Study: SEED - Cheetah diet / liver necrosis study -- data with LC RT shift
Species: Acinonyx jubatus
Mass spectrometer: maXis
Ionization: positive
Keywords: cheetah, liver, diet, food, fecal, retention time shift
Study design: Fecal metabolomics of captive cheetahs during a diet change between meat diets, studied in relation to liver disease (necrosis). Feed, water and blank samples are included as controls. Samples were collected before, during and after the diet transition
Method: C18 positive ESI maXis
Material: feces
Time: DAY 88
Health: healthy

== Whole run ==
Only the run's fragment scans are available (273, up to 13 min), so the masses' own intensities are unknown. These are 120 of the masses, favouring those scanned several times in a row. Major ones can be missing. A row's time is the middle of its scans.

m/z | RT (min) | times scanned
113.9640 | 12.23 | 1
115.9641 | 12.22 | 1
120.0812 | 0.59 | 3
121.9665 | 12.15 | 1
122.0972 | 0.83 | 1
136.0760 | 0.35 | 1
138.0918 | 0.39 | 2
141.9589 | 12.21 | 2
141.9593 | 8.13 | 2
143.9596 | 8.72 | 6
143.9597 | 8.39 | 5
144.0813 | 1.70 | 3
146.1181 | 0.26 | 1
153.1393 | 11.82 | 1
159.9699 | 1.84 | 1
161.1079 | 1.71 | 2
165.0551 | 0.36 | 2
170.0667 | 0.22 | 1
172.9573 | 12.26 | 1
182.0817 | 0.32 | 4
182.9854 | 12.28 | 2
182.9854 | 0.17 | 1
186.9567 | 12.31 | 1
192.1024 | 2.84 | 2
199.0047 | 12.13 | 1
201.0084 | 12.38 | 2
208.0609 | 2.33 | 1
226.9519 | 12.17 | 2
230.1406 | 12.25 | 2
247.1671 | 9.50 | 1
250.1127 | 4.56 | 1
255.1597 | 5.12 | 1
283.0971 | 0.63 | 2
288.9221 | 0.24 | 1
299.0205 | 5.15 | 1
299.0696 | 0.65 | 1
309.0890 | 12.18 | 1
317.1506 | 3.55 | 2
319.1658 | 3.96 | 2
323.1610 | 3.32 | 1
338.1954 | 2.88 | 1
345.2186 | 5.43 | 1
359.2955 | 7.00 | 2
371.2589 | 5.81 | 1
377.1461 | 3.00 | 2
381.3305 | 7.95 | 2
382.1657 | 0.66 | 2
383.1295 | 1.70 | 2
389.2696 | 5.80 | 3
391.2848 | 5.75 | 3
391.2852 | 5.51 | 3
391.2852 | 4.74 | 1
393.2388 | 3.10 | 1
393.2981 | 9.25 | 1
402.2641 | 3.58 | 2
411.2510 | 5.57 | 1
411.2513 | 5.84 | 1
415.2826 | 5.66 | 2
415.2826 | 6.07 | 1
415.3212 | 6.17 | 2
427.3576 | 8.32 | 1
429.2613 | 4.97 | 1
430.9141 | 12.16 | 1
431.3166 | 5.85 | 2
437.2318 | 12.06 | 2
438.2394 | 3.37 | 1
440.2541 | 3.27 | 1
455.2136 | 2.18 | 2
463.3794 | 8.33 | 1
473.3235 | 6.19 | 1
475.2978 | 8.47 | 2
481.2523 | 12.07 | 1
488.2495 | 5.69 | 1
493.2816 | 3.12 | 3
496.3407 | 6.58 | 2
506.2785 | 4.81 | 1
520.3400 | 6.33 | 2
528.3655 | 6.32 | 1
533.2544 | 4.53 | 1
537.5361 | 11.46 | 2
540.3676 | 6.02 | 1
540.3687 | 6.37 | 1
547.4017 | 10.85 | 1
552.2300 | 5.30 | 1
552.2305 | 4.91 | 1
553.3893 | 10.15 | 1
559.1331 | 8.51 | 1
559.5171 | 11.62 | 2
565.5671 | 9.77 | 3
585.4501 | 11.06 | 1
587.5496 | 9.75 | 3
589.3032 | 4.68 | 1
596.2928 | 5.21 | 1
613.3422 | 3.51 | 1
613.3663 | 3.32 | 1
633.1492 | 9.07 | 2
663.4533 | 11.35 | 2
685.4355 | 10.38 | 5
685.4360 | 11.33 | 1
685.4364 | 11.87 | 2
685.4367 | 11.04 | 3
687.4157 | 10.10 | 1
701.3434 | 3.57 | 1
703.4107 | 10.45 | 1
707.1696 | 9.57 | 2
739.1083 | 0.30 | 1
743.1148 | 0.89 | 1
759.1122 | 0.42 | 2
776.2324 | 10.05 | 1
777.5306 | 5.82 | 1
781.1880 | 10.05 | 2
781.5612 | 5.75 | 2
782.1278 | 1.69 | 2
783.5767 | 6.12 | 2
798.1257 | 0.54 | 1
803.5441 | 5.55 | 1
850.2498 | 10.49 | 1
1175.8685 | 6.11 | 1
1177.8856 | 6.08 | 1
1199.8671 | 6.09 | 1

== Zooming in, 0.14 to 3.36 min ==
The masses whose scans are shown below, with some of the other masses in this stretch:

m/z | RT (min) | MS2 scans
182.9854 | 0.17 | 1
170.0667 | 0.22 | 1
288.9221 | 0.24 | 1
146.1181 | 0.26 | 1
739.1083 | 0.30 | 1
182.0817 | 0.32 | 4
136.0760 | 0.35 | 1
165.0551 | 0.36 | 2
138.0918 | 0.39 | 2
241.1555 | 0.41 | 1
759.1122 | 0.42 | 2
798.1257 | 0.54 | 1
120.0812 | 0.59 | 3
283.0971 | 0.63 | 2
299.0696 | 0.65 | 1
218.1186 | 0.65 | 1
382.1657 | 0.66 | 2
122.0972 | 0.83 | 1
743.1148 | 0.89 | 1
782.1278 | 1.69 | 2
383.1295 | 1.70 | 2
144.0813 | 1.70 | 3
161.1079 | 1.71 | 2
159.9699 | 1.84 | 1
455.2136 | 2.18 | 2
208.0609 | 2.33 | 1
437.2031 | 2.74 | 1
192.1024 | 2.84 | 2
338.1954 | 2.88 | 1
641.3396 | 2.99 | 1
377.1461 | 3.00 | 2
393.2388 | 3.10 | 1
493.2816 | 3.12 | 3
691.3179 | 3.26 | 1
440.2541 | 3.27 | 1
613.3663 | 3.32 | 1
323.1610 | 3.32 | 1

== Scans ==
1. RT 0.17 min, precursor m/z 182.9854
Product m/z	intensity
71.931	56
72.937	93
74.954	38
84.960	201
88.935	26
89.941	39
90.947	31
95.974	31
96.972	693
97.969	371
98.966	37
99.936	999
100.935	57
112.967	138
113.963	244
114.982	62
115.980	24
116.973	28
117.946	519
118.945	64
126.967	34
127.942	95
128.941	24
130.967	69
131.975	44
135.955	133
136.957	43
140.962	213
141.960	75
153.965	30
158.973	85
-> Likely inorganic or metal-containing ion.

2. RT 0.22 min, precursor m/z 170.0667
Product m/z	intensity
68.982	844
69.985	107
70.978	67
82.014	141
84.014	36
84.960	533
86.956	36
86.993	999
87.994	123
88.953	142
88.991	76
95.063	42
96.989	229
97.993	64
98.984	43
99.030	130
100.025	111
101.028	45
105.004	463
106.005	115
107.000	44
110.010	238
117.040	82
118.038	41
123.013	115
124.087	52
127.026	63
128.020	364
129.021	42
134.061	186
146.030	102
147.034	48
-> Precursor loses C3H6 to 128.020. Formula: undetermined. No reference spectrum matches.

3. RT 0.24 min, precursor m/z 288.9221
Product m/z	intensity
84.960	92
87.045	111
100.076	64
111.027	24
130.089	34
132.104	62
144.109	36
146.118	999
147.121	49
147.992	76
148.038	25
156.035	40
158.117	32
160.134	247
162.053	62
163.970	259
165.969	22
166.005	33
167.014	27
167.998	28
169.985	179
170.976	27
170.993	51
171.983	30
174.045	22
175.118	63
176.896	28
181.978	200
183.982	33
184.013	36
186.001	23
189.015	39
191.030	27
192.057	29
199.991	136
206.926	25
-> Small ions: 87.045 C4H7O2+. Formula: undetermined. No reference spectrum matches.

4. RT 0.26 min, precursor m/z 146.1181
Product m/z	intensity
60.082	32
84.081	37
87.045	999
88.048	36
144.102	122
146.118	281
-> [M]+ of C7H16NO2; best candidate, uncertain: Acetylcholine, CC(=O)OCC[N+](C)(C)C.
Peak assignments: 87.045 C4H7O2+ (C3H9N lost); 146.118 C7H16NO2+ precursor
Ranked candidates for C7H16NO2 [M]+: Acetylcholine, CC(=O)OCC[N+](C)(C)C, p=57%; Deoxycarnitine, C[N+](C)(C)CCCC(=O)O, p=9%; none of these, p=34%

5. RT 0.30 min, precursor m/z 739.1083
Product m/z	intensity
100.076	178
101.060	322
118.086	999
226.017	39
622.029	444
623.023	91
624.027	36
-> Small ions: 118.086 C5H12NO2+, 101.060 C5H9O2+, 100.076 C5H10NO+. Formula: undetermined. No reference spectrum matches.

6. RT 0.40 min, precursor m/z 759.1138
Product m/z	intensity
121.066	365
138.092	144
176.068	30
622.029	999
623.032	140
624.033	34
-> Small ions: 138.092 C8H12NO+, 121.066 C8H9O+. Formula: undetermined. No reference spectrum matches.

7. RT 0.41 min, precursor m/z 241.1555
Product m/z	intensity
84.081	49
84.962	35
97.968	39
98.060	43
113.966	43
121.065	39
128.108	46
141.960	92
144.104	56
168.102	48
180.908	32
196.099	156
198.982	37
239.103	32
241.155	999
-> The ion is C12H21N2O3+. This scan alone may not settle the call.

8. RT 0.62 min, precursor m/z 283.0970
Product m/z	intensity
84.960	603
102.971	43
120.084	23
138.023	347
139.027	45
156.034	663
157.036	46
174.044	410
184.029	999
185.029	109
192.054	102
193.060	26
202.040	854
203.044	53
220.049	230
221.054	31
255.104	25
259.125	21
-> Likely calcium adduct ion: CaC11H19N2O4+.

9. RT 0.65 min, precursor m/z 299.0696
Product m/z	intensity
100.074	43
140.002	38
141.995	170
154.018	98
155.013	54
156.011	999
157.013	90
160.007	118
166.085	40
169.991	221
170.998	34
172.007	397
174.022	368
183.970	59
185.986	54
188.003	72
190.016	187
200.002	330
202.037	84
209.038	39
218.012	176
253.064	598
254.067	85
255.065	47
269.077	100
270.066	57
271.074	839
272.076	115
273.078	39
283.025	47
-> Likely iron adduct ion: FeC11H19N2O4+.

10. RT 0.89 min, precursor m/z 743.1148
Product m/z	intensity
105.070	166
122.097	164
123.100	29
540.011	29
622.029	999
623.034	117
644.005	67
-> Small ions: 122.097 C8H12N+, 105.070 C8H9+. Formula: undetermined. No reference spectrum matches.

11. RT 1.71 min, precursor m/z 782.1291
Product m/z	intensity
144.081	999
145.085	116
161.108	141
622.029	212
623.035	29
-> Small ions: 161.108 C10H13N2+, 144.081 C10H10N+. Formula: undetermined. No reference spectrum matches.

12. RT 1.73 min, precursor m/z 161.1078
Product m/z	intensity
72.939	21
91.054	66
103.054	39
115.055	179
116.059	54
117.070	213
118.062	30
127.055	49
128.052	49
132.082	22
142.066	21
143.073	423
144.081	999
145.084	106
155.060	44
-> [M+H]+ of C10H12N2, probably Tryptamine, NCCc1c[nH]c2ccccc12. Likely class: Indoles and derivatives.
Peak assignments: 91.054 C7H7+ (C3H6N2 lost); 115.055 C9H7+ (CH6N2 lost); 117.070 C9H9+ (CH4N2 lost); 143.073 C10H9N+•; 144.081 C10H10N+ (NH3 lost)
Ranked candidates for C10H12N2 [M+H]+: Tryptamine, NCCc1c[nH]c2ccccc12, p=83%; none of these, p=17%

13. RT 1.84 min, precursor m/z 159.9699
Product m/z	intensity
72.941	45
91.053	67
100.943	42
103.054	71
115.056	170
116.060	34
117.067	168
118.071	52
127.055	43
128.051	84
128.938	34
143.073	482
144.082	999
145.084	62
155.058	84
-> Formula: undetermined. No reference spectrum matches.

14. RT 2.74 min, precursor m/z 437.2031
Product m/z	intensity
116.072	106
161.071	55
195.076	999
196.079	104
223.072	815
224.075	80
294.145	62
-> Tentative composition C20H29N4O7+.
Peak assignments: 116.072 C5H10NO2+; 161.071 C9H9N2O+; 195.076 C9H11N2O3+; 223.072 C10H11N2O4+; 294.145 C14H20N3O4+

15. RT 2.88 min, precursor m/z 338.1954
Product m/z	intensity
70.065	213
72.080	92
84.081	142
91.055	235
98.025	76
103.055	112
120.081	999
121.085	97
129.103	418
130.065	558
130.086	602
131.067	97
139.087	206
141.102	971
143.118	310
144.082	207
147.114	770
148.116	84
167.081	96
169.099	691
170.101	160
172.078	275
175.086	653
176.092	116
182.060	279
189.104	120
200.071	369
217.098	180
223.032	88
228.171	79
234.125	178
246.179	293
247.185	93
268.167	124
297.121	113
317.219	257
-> Tentative composition C16H29NNaO5+. This ion alone may not settle the call.

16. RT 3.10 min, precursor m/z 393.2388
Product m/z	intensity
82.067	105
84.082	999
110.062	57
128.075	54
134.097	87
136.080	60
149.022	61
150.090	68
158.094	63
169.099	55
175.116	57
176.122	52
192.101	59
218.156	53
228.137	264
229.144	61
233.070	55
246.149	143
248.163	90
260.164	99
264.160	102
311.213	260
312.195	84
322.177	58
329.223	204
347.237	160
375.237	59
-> Tentative composition C21H33N2O5+.
Peak assignments: 84.082 C5H10N+; 134.097 C9H12N+; 218.156 C14H20NO+; 229.144 C12H21O4+; 246.149 C15H20NO2+; 264.160 C15H22NO3+; 311.213 C20H27N2O+; 329.223 C20H29N2O2+ (CH2O2 + H2O lost)

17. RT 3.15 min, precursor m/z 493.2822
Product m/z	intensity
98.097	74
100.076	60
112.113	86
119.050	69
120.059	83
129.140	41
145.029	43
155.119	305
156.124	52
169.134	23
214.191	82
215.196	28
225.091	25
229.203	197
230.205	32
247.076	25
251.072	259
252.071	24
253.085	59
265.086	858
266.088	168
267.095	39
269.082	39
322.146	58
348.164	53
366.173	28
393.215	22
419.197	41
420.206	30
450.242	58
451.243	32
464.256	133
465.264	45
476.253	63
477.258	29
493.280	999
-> [M+H]+ of C28H36N4O4; a weak lead is O=C1C2c3cc(ccc3OC2c2ccc(O)cc2)C2CC(O)=NCCCN1CCCCNCCCN2 or something close to it.
Peak assignments: 98.097 C6H12N+; 100.076 C5H10NO+; 112.113 C7H14N+; 119.050 C8H7O+; 129.140 C7H17N2+; 145.029 C9H5O2+; 155.119 C8H15N2O+; 214.191 C11H24N3O+; 229.203 C11H25N4O+; 251.072 C16H11O3+; 265.086 C17H13O3+; 322.146 C20H20NO3+; 419.197 C25H27N2O4+ (C3H10N2 lost); 450.242 C26H32N3O4+ (C2H5N lost); 464.256 C27H34N3O4+ (CH3N lost); 493.280 C28H37N4O4+ precursor
Ranked candidates for C28H36N4O4 [M+H]+: O=C1C2c3cc(ccc3OC2c2ccc(O)cc2)C2CC(O)=NCCCN1CCCCNCCCN2, p=35%; O=C1CC2NCCCNCCCCN(CCCN1)C(=O)C=Cc1ccc(O)c(c1)Oc1ccc2cc1, p=12%; O=C1CC2NCCCNCCCCN(CCCN1)C(=O)C1c3c(cccc32)OC1c1ccc(O)cc1, p=11%; O=C1CC2NCCCCNCCCN(CCCN1)C(=O)C1c3cc2ccc3OC1c1ccc(O)cc1, p=6%; none of these, p=36%

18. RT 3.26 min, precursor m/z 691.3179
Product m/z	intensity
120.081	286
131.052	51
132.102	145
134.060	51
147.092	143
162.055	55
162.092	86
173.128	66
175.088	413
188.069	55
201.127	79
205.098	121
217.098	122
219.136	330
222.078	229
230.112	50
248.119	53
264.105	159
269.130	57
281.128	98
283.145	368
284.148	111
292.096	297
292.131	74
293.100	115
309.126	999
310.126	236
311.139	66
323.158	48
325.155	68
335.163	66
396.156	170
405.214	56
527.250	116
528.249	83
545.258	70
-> Tentative composition C33H47N4O12+.
Peak assignments: 120.081 C8H10N+; 132.102 C6H14NO2+; 134.060 C8H8NO+; 147.092 C9H11N2+; 162.055 C9H8NO2+; 162.092 C10H12NO+; 173.128 C8H17N2O2+; 175.088 C10H11N2O+; 205.098 C11H13N2O2+; 217.098 C12H13N2O2+; 219.136 C9H19N2O4+; 248.119 C16H14N3+; 269.130 C16H17N2O2+; 281.128 C17H17N2O2+; 283.145 C17H19N2O2+; 292.131 C14H18N3O4+; 309.126 C18H17N2O3+; 310.126 C10H20N3O8+; 323.158 C11H23N4O7+; 325.155 C19H21N2O3+; 335.163 C17H23N2O5+; 396.156 C21H22N3O5+

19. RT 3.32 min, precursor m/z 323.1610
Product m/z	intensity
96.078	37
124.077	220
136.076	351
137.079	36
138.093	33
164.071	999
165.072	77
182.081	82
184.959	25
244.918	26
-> Tentative composition C16H23N2O5+.
Peak assignments: 124.077 C7H10NO+; 136.076 C8H10NO+; 164.071 C9H10NO2+

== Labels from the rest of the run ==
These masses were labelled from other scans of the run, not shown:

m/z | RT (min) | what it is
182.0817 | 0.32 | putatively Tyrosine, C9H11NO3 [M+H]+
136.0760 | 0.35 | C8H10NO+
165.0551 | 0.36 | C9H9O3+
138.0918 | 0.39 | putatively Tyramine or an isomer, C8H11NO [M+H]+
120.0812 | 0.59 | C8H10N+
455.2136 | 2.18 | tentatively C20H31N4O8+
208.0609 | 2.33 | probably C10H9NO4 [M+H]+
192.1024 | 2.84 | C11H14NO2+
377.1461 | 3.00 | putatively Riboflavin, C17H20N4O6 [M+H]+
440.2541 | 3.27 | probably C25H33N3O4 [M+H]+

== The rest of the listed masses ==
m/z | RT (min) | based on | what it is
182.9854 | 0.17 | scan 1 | probably an inorganic or metal-containing ion
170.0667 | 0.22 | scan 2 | not assigned
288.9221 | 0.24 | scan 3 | not assigned
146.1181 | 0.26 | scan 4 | tentatively Acetylcholine, C7H16NO2 [M]+
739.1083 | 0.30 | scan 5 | not assigned
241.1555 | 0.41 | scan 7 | probably C12H21N2O3+
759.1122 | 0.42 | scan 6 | not assigned
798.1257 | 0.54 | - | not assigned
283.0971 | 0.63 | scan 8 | probably a calcium adduct ion
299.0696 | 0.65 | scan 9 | probably an iron adduct ion
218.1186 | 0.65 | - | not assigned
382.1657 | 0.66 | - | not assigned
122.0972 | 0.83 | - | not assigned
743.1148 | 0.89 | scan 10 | not assigned
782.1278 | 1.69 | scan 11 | not assigned
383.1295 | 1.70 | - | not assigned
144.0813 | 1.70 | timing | probably [M+H-NH3]+ of the molecule that gives 161.1079 (likely Tryptamine)
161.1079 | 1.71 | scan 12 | likely Tryptamine, C10H12N2 [M+H]+
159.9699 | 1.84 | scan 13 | not assigned
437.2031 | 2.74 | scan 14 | tentatively C20H29N4O7+
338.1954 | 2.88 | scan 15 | tentatively C16H29NNaO5+
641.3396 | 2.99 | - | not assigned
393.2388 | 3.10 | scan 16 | tentatively C21H33N2O5+
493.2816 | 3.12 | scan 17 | tentatively O=C1C2c3cc(ccc3OC2c2ccc(O)cc2)C2CC(O)=NCCCN1CCCCNCCCN2 or an isomer, C28H36N4O4 [M+H]+
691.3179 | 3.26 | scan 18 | tentatively C33H47N4O12+
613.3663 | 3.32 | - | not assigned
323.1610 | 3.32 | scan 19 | tentatively C16H23N2O5+

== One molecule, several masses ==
- At 1.71 min, 2 masses probably come from one molecule, likely Tryptamine (C10H12N2): 161.1079 [M+H]+ and 144.0813 [M+H-NH3]+.